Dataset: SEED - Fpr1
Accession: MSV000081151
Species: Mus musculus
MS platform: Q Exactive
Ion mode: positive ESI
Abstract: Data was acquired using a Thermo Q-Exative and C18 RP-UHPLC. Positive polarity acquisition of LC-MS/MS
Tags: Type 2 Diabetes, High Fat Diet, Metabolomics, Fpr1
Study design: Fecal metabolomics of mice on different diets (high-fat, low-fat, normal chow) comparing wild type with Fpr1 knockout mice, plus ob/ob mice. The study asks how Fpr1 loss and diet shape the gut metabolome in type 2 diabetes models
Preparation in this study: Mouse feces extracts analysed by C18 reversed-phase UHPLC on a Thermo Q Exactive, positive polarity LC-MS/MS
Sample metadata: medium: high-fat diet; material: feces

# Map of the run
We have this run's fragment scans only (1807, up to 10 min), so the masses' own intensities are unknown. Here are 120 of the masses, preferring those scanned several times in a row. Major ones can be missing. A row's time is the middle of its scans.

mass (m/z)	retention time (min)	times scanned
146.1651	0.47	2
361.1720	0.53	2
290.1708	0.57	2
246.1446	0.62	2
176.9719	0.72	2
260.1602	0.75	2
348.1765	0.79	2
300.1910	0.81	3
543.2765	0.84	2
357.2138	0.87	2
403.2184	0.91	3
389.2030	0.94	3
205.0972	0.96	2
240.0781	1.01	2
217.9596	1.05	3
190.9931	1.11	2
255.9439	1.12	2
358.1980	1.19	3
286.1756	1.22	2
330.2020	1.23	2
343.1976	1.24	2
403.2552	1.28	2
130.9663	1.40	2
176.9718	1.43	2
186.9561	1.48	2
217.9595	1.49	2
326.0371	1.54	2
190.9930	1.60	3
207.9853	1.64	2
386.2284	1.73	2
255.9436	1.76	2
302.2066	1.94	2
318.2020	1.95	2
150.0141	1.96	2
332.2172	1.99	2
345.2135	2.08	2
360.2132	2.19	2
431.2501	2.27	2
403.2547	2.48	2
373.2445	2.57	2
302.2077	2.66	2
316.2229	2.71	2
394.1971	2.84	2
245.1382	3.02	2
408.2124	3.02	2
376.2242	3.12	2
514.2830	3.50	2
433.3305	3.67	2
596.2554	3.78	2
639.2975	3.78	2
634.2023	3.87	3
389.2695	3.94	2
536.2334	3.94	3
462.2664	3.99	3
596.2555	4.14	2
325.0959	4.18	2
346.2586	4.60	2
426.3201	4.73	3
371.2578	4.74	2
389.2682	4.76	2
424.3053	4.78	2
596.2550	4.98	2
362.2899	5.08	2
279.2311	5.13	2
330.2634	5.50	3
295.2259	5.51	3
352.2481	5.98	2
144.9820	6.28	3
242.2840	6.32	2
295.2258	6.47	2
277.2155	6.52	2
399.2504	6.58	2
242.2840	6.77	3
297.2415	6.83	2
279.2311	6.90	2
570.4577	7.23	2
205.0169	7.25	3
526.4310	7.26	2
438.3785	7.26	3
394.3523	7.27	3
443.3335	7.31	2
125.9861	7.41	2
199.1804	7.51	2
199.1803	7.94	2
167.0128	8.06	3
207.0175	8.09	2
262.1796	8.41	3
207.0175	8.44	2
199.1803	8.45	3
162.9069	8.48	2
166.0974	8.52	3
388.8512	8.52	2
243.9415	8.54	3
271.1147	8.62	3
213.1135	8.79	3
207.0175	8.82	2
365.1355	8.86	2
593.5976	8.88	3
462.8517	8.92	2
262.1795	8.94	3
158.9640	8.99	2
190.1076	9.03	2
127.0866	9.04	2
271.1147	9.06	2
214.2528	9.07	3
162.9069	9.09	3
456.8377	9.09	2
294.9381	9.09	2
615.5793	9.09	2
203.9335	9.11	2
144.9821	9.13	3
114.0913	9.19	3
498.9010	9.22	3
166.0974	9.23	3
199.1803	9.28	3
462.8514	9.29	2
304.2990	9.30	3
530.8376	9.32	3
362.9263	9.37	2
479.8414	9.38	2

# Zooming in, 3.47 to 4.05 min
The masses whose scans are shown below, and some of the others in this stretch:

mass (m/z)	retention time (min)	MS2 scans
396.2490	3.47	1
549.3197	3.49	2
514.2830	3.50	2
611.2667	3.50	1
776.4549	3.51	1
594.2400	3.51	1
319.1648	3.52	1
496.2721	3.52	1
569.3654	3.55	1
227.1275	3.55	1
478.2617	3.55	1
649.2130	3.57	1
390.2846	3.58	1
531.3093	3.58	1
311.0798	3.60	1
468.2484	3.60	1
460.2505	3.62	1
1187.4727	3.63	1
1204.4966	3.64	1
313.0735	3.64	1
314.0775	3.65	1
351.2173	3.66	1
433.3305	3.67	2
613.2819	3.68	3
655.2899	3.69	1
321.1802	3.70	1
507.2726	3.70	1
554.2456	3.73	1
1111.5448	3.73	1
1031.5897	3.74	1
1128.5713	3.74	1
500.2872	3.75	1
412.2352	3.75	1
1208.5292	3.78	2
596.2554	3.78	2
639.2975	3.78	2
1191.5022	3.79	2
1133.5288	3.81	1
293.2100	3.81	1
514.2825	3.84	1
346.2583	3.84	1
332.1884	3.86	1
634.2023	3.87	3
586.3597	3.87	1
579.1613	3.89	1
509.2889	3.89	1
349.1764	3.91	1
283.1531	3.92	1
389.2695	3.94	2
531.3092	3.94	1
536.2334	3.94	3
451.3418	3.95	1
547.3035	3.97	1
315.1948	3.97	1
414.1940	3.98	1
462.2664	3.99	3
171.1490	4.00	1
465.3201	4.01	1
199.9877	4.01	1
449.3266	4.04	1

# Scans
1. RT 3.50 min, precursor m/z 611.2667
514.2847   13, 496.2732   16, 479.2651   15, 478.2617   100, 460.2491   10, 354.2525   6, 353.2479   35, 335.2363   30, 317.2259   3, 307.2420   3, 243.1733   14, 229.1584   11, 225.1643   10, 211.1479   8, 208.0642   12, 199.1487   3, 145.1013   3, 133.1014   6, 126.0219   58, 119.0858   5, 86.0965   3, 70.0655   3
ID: C26H47N2O10S2+; most likely C26H43NO10S2 as [M+NH4]+. No structure assigned. (p = 0.95).
Assigned peaks:
- 119.0858 C9H11+
- 126.0219 C2H8NO3S+
- 133.1014 C10H13+
- 208.0642 C7H14NO4S+
- 211.1479 C16H19+
- 225.1643 C17H21+
- 229.1584 C16H21O+
- 243.1733 C17H23O+
- 514.2847 C26H44NO7S+ (loss of H3NO3S)
Candidates for C26H43NO10S2 [M+NH4]+, with the chance of each:
- Taurocholenate sulfate, CC(C=CC(=O)NCCS(=O)(=O)O)C1CCC2C3C(O)CC4CC(OS(=O)(=O)O)CCC4(C)C3CC(O)C12C: 10%
- CC(CCC(=O)NCCS(=O)(=O)O)C1CCC2C3C(OS(=O)(=O)O)CC4CC(=O)CCC4(C)C3CC(O)C12C (in silico): 7%
- CC(CCC(=O)NCCS(=O)(=O)O)C1CCC2C3C(O)CC4CC(=O)CCC4(C)C3CC(OS(=O)(=O)O)C12C (in silico): 4%
- something else: 79%

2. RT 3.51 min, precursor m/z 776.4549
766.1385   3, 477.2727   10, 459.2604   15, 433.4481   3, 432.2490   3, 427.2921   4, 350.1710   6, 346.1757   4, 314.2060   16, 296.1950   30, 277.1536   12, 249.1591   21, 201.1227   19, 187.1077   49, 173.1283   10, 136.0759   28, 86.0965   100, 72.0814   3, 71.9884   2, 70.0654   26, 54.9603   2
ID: Small ions: 136.0759 C8H10NO+, 86.0965 C5H12N+, 70.0654 C4H8N+. Possible markers: 136.0759 (tyrosine immonium), 86.0965 (leucine or isoleucine immonium), 70.0654 (proline immonium). Formula: undetermined. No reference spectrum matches.

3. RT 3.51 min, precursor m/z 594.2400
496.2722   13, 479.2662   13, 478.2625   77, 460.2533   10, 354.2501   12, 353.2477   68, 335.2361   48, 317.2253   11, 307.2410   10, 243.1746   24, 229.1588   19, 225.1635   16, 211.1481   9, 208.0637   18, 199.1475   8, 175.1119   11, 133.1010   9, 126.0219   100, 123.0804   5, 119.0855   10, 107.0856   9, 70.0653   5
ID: Elutes with scan 1, and together they fit one molecule, C26H43NO10S2, as [M+NH4]+ there and [M+H]+ here. The ion is then C26H44NO10S2+.
Assigned peaks:
- 70.0653 C4H8N+
- 107.0856 C8H11+
- 119.0855 C9H11+
- 123.0804 C8H11O+
- 126.0219 C2H8NO3S+
- 133.1010 C10H13+
- 175.1119 C12H15O+
- 199.1475 C15H19+
- 208.0637 C7H14NO4S+
- 211.1481 C16H19+
- 225.1635 C17H21+
- 229.1588 C16H21O+
- 243.1746 C17H23O+
- 307.2410 C23H31+
- 317.2253 C24H29+
- 335.2361 C24H31O+
- 353.2477 C24H33O2+
- 478.2625 C22H40NO10+
- 496.2722 C26H42NO6S+ (loss of H2O4S)
Candidates for C26H43NO10S2 [M+H]+, with the chance of each:
- CC(CCC(=O)NCCS(=O)(=O)O)C1CCC2C3C(OS(=O)(=O)O)CC4CC(=O)CCC4(C)C3CC(O)C12C (in silico): 8%
- CC(CCC(=O)NCCS(=O)(=O)O)C1CCC2C3C(O)C=C4CC(OS(=O)(=O)O)CCC4(C)C3CC(O)C12C: 7%
- CC(CCC(=O)NCCS(=O)(=O)O)C1CCC2C3C(O)CC4CC(=O)CCC4(C)C3CC(OS(=O)(=O)O)C12C (in silico): 6%
- something else: 79%

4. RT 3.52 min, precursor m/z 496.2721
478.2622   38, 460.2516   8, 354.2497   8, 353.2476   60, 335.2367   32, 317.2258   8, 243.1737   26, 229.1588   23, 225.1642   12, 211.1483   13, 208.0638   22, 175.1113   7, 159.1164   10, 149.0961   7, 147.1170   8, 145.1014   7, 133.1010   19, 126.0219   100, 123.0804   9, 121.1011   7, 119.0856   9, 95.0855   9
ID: The ion is C26H42NO6S+. (p = 1.00). Likely class: Steroids and steroid derivatives.
Assigned peaks:
- 95.0855 C7H11+
- 119.0856 C9H11+
- 121.1011 C9H13+
- 123.0804 C8H11O+
- 126.0219 C2H8NO3S+
- 133.1010 C10H13+
- 145.1014 C11H13+
- 147.1170 C11H15+
- 149.0961 C10H13O+
- 159.1164 C12H15+
- 175.1113 C12H15O+
- 208.0638 C7H14NO4S+
- 211.1483 C16H19+
- 225.1642 C17H21+
- 229.1588 C16H21O+
- 243.1737 C17H23O+
- 317.2258 C24H29+
- 335.2367 C24H31O+
- 353.2476 C24H33O2+
- 460.2516 C26H38NO4S+ (loss of 2 H2O)
- 478.2622 C26H40NO5S+ (loss of H2O)

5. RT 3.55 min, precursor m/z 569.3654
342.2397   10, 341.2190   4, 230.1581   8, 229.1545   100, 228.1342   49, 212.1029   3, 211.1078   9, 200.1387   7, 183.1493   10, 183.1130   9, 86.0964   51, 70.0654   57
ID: C27H49N6O7+; most likely C27H48N6O7 as [M+H]+. No structure assigned. (p = 0.98).
Assigned peaks:
- 70.0654 C4H8N+
- 86.0964 C5H12N+
- 183.1130 C9H15N2O2+
- 183.1493 C10H19N2O+
- 200.1387 C9H18N3O2+
- 211.1078 C10H15N2O3+
- 228.1342 C10H18N3O3+
- 229.1545 C11H21N2O3+
- 341.2190 C16H29N4O4+
- 342.2397 C17H32N3O4+

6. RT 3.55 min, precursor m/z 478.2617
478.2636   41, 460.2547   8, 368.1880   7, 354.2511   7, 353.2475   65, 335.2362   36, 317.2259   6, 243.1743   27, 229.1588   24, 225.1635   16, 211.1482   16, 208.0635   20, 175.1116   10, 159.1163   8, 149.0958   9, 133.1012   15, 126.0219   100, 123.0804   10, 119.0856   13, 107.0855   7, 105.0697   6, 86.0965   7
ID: The ion is C26H40NO5S+. (p = 0.99). Likely class: Steroids and steroid derivatives.
Assigned peaks:
- 86.0965 C5H12N+
- 105.0697 C8H9+
- 107.0855 C8H11+
- 119.0856 C9H11+
- 123.0804 C8H11O+
- 126.0219 C2H8NO3S+
- 133.1012 C10H13+
- 149.0958 C10H13O+
- 159.1163 C12H15+
- 175.1116 C12H15O+
- 208.0635 C7H14NO4S+
- 211.1482 C16H19+
- 225.1635 C17H21+
- 229.1588 C16H21O+
- 243.1743 C17H23O+
- 317.2259 C24H29+
- 335.2362 C24H31O+
- 353.2475 C24H33O2+
- 368.1880 C19H30NO4S+
- 478.2636 precursor

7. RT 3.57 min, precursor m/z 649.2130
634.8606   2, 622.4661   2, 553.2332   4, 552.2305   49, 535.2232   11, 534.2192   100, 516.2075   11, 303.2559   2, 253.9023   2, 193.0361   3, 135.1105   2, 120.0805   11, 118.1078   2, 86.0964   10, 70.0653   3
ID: Small ions: 120.0805 C8H10N+, 86.0964 C5H12N+. Formula: undetermined. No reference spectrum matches.

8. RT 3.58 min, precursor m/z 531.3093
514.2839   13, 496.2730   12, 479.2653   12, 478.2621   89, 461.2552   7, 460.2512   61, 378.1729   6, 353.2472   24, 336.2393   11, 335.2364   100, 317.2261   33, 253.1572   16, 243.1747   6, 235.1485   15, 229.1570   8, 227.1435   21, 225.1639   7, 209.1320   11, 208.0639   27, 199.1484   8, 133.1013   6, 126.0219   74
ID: The ion is C26H47N2O7S+. (p = 1.00).
Assigned peaks:
- 126.0219 C2H8NO3S+
- 133.1013 C10H13+
- 199.1484 C15H19+
- 208.0639 C7H14NO4S+
- 225.1639 C17H21+
- 227.1435 C16H19O+
- 243.1747 C17H23O+
- 253.1572 C10H25N2O3S+
- 460.2512 C26H38NO4S+
- 478.2621 C26H40NO5S+ (loss of 2 H2O + NH3)
- 496.2730 C26H42NO6S+ (loss of H2O + NH3)
- 514.2839 C26H44NO7S+ (loss of NH3)

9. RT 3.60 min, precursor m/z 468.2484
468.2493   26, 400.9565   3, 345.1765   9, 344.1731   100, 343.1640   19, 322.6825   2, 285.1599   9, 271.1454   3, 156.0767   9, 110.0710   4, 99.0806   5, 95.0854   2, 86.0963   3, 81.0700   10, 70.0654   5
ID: The ion is C26H34N3O5+. Possibly formed in the source. (p = 0.92).
Assigned peaks:
- 70.0654 C4H8N+
- 81.0700 C6H9+
- 99.0806 C6H11O+
- 110.0710 C5H8N3+
- 156.0767 C6H10N3O2+
- 285.1599 C17H21N2O2+
- 343.1640 C19H23N2O4+
- 344.1731 C19H24N2O4+•
- 468.2493 precursor

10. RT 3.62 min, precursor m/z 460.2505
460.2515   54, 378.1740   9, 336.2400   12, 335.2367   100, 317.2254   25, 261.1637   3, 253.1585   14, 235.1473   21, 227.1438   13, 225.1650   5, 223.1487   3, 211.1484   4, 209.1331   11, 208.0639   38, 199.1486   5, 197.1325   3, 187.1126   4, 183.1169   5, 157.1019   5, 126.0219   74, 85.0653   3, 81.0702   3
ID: Ion formula probably C26H38NO4S+. (p = 0.52).
Assigned peaks:
- 126.0219 C2H8NO3S+
- 157.1019 C12H13+
- 183.1169 C14H15+
- 187.1126 C13H15O+
- 199.1486 C15H19+
- 208.0639 C7H14NO4S+
- 209.1331 C16H17+
- 227.1438 C16H19O+
- 235.1473 C18H19+
- 253.1585 C18H21O+
- 317.2254 C24H29+
- 335.2367 C24H31O+
- 378.1740 C20H28NO4S+ (loss of C6H10)
- 460.2515 precursor

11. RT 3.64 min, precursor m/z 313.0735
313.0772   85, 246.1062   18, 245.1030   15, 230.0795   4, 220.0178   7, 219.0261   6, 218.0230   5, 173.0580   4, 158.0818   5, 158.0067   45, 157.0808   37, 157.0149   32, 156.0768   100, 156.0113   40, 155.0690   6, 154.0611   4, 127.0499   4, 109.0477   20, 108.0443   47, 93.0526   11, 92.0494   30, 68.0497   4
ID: Small ions: 108.0443 C6H6NO+, 92.0494 C6H6N+. Formula: undetermined. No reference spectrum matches.

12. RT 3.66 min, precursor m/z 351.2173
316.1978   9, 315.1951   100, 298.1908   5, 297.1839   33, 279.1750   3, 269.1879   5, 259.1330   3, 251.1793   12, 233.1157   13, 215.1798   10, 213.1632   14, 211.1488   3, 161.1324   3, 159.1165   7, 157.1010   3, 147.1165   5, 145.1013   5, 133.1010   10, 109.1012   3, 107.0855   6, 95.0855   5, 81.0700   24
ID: C20H31O5+; most likely C20H30O5 as [M+H]+. No structure assigned. (p = 0.96).
Assigned peaks:
- 81.0700 C6H9+
- 95.0855 C7H11+
- 107.0855 C8H11+
- 133.1010 C10H13+
- 145.1013 C11H13+
- 147.1165 C11H15+
- 159.1165 C12H15+
- 213.1632 C16H21+
- 215.1798 C16H23+
- 251.1793 C19H23+
- 297.1839 C20H25O2+ (loss of 3 H2O)
- 315.1951 C20H27O3+ (loss of 2 H2O)

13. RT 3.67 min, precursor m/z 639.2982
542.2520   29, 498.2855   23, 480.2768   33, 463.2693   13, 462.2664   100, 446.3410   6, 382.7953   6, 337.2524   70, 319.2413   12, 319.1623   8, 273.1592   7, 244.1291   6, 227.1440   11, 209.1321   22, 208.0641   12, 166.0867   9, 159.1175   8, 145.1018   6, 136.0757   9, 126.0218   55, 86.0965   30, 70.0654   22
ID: Ion formula probably C28H51N2O10S2+. (p = 0.59).
Assigned peaks:
- 70.0654 C4H8N+
- 86.0965 C5H12N+
- 126.0218 C2H8NO3S+
- 136.0757 C8H10NO+
- 145.1018 C11H13+
- 159.1175 C12H15+
- 166.0867 C9H12NO2+
- 208.0641 C7H14NO4S+
- 227.1440 C16H19O+
- 273.1592 C16H21N2O2+
- 462.2664 C26H40NO4S+
- 480.2768 C26H42NO5S+
- 542.2520 C27H42O9S+•
Candidates for C28H50N2O10S2 [M+H]+, with the chance of each:
- CC(CCC(=O)NCCS(=O)(=O)O)C1CCC2C3C(O)CC4CC(OS(=O)(=O)OCCN)CCC4(C)C3CC(O)C12C (in silico): 10%
- something else: 90%

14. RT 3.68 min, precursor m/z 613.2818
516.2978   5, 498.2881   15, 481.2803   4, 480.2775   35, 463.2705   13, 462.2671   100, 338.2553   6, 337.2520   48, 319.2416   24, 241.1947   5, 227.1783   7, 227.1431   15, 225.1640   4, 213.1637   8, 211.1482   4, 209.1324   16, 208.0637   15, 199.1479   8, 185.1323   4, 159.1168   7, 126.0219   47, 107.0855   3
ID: The ion is C26H49N2O10S2+. (p = 0.99). Likely class: Steroids and steroid derivatives.
Assigned peaks:
- 126.0219 C2H8NO3S+
- 159.1168 C12H15+
- 199.1479 C15H19+
- 208.0637 C7H14NO4S+
- 213.1637 C16H21+
- 227.1431 C16H19O+
- 227.1783 C17H23+
- 241.1947 C18H25+
- 516.2978 C26H46NO7S+ (loss of H3NO3S)

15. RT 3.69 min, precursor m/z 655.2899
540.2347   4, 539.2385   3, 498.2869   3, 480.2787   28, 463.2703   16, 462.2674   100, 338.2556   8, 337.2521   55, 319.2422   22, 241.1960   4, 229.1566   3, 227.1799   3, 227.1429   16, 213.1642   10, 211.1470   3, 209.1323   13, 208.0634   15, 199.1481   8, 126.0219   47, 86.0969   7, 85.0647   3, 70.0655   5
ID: C28H51N2O11S2+; most likely C28H47NO11S2 as [M+NH4]+. No structure assigned. (p = 0.74).
Assigned peaks:
- 70.0655 C4H8N+
- 86.0969 C5H12N+
- 126.0219 C2H8NO3S+
- 199.1481 C15H19+
- 208.0634 C7H14NO4S+
- 213.1642 C16H21+
- 227.1429 C16H19O+

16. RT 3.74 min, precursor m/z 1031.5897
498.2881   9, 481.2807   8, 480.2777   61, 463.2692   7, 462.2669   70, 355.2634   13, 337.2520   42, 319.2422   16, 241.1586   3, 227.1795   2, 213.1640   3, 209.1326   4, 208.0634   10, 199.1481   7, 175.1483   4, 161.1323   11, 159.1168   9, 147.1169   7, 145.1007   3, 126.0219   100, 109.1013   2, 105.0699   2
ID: The ion is C52H91N2O14S2+. (p = 1.00). Likely class: Steroids and steroid derivatives.
Assigned peaks:
- 126.0219 C2H8NO3S+
- 147.1169 C11H15+
- 159.1168 C12H15+
- 161.1323 C12H17+
- 199.1481 C15H19+
- 208.0634 C7H14NO4S+
- 355.2634 C24H35O2+
- 462.2669 C26H40NO4S+
- 480.2777 C26H42NO5S+

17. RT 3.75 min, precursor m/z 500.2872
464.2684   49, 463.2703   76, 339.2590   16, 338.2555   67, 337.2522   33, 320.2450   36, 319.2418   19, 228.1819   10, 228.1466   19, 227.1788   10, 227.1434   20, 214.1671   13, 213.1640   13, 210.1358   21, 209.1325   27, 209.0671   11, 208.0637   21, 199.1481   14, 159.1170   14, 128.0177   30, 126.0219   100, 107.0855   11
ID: Small ions: 159.1170 C12H15+, 107.0855 C8H11+. Formula: undetermined. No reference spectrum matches.

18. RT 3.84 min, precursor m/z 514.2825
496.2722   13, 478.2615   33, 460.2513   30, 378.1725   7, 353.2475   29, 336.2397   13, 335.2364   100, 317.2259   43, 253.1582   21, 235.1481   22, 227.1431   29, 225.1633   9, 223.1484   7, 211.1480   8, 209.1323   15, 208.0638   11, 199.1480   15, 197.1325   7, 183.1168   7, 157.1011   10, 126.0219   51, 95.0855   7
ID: [M+H]+ of C26H43NO7S; best candidate, uncertain: 7-oxo-taurodeoxycholate, CC(CCC(=O)NCCS(=O)(=O)O)C1CCC2C3C(=O)CC4CC(O)CCC4(C)C3CC(O)C12C. (p = 0.54).
Assigned peaks:
- 95.0855 C7H11+
- 126.0219 C2H8NO3S+
- 157.1011 C12H13+
- 183.1168 C14H15+
- 197.1325 C15H17+
- 199.1480 C15H19+
- 208.0638 C7H14NO4S+
- 209.1323 C16H17+
- 211.1480 C16H19+
- 223.1484 C17H19+
- 225.1633 C17H21+
- 227.1431 C16H19O+
- 235.1481 C18H19+
- 253.1582 C18H21O+
- 317.2259 C24H29+
- 335.2364 C24H31O+
- 353.2475 C24H33O2+
- 460.2513 C26H38NO4S+ (loss of 3 H2O)
- 478.2615 C26H40NO5S+ (loss of 2 H2O)
- 496.2722 C26H42NO6S+ (loss of H2O)
Candidates for C26H43NO7S [M+H]+, with the chance of each:
- 7-oxo-taurodeoxycholate, CC(CCC(=O)NCCS(=O)(=O)O)C1CCC2C3C(=O)CC4CC(O)CCC4(C)C3CC(O)C12C: 54%
- something else: 46%

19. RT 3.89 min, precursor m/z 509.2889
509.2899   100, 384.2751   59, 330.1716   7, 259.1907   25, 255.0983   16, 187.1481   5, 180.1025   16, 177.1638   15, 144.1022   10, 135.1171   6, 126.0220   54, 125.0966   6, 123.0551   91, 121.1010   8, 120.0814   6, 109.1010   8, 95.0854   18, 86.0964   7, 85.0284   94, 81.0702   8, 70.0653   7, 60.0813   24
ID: C23H45N2O8S+; most likely C23H44N2O8S as [M+H]+. No structure assigned. (p = 0.89). Likely class: Fatty Acyls.
Assigned peaks:
- 60.0813 C3H10N+
- 70.0653 C4H8N+
- 81.0702 C6H9+
- 85.0284 C4H5O2+
- 86.0964 C5H12N+
- 95.0854 C7H11+
- 109.1010 C8H13+
- 120.0814 C8H10N+
- 121.1010 C9H13+
- 123.0551 C6H7N2O+
- 125.0966 C8H13O+
- 126.0220 C2H8NO3S+
- 135.1171 C10H15+
- 144.1022 C7H14NO2+
- 177.1638 C13H21+
- 180.1025 C10H14NO2+
- 187.1481 C14H19+
- 255.0983 C11H15N2O5+
- 259.1907 C14H27O4+
- 384.2751 C21H38NO5+
- 509.2899 precursor
Candidates for C23H44N2O8S [M+H]+, with the chance of each:
- C[N+](C)(C)CC(CC(=O)[O-])OC(=O)CCCCCCCCCCCCC(=O)NCCS(=O)(=O)O (in silico): 21%
- something else: 79%

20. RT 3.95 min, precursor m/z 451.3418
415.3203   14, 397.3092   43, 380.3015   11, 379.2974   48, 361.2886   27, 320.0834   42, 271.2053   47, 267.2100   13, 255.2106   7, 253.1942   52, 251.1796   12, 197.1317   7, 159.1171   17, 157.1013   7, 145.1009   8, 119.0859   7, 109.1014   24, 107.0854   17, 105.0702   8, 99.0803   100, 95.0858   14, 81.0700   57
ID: Ion formula probably C27H47O5+. (p = 0.85). Likely class: Steroids and steroid derivatives.
Assigned peaks:
- 81.0700 C6H9+
- 95.0858 C7H11+
- 99.0803 C6H11O+
- 105.0702 C8H9+
- 107.0854 C8H11+
- 109.1014 C8H13+
- 119.0859 C9H11+
- 145.1009 C11H13+
- 157.1013 C12H13+
- 159.1171 C12H15+
- 197.1317 C15H17+
- 361.2886 C27H37+
- 397.3092 C27H41O2+ (loss of 3 H2O)
- 415.3203 C27H43O3+ (loss of 2 H2O)

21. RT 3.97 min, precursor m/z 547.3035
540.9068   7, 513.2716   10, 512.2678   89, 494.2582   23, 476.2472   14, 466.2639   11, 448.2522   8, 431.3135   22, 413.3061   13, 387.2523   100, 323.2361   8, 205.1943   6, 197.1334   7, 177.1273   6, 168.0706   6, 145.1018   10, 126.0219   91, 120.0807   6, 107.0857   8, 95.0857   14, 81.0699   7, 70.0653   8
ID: Ion formula probably C26H47N2O8S+. (p = 0.54).
Assigned peaks:
- 70.0653 C4H8N+
- 81.0699 C6H9+
- 95.0857 C7H11+
- 107.0857 C8H11+
- 120.0807 C8H10N+
- 126.0219 C2H8NO3S+
- 145.1018 C11H13+
- 177.1273 C12H17O+
- 197.1334 C15H17+
- 205.1943 C15H25+
- 387.2523 C24H35O4+
- 431.3135 C22H43N2O6+
- 448.2522 C25H38NO4S+
- 466.2639 C25H40NO5S+
- 476.2472 C26H38NO5S+
- 494.2582 C26H40NO6S+ (loss of 2 H2O + NH3)
- 512.2678 C26H42NO7S+ (loss of H2O + NH3)

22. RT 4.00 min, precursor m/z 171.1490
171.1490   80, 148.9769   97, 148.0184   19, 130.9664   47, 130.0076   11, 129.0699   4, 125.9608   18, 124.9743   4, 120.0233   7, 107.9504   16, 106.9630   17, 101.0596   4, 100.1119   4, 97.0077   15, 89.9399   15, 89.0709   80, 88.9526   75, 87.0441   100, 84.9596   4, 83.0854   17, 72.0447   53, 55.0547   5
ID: C9H19N2O+; most likely C9H18N2O as [M+H]+. No structure assigned. Some main peaks are unassigned, so the spectrum may be mixed.

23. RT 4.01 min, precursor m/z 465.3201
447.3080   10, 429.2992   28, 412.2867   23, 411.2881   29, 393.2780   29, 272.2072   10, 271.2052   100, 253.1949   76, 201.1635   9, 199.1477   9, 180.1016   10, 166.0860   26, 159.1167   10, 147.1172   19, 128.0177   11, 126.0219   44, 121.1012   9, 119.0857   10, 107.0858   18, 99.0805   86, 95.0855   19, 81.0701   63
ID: Losses from the precursor: 2 H2O to 429.2992, 3 H2O to 411.2881. Small ions: 159.1167 C12H15+, 147.1172 C11H15+, 121.1012 C9H13+, 119.0857 C9H11+, 107.0858 C8H11+, 99.0805 C6H11O+, 95.0855 C7H11+, 81.0701 C6H9+. Formula: undetermined. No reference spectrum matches.

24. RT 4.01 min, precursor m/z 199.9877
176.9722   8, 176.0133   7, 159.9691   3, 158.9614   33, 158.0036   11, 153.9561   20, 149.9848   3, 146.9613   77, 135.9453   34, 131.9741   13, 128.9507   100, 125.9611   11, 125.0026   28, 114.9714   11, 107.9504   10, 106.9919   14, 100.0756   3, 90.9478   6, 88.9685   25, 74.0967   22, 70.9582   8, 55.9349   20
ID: Reads as inorganic or metal-containing ion. (p = 0.80)

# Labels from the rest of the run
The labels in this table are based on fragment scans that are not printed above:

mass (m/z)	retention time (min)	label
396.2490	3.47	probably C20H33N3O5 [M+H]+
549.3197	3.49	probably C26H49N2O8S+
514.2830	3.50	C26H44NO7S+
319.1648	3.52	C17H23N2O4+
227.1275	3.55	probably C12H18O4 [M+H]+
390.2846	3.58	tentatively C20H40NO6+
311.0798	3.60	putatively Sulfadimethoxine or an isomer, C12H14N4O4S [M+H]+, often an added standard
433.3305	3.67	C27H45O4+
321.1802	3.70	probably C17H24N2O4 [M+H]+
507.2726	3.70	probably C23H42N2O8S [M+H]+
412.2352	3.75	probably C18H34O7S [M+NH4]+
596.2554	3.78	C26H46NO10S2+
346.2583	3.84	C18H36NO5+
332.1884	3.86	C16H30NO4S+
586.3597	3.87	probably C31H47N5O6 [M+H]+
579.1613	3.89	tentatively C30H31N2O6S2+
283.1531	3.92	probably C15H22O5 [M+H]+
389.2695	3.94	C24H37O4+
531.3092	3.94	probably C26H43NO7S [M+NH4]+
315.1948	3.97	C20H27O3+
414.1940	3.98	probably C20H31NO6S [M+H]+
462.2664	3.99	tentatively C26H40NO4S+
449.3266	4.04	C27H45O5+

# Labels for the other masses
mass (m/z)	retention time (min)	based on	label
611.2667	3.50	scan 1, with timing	probably [M+NH4]+ of the molecule that gives 594.2400 (C26H43NO10S2)
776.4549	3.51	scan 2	unknown
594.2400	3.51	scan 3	probably C26H43NO10S2 [M+H]+
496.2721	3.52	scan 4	C26H42NO6S+
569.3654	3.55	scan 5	probably C27H48N6O7 [M+H]+
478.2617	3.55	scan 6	C26H40NO5S+
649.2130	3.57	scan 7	unknown
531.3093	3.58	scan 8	C26H47N2O7S+
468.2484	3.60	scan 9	probably C26H34N3O5+
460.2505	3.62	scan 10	tentatively C26H38NO4S+
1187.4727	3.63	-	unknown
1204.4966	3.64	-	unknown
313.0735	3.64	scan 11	unknown
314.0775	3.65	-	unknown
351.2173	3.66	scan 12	probably C20H30O5 [M+H]+
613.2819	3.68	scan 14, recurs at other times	C26H49N2O10S2+ (perhaps background, or a peak's tail)
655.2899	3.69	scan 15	probably C28H47NO11S2 [M+NH4]+
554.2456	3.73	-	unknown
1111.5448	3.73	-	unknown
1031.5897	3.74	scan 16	C52H91N2O14S2+
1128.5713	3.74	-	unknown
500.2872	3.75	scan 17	unknown
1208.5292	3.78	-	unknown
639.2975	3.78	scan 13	tentatively C28H51N2O10S2+
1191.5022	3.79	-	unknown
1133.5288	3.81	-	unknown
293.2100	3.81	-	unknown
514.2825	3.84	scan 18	tentatively 7-oxo-taurodeoxycholate, C26H43NO7S [M+H]+
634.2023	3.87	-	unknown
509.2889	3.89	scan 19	probably C23H44N2O8S [M+H]+
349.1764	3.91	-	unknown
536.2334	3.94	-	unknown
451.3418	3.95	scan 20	tentatively C27H47O5+
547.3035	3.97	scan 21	tentatively C26H47N2O8S+
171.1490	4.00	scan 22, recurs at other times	probably C9H18N2O [M+H]+ (the spectrum may be mixed) (perhaps background, or a peak's tail)
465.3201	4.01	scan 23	unknown
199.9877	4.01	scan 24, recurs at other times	probably an inorganic or metal-containing ion (perhaps background, or a peak's tail)

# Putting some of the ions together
- At 3.51 min, 2 masses probably come from one molecule, C26H43NO10S2: 594.2400 [M+H]+ and 611.2667 [M+NH4]+.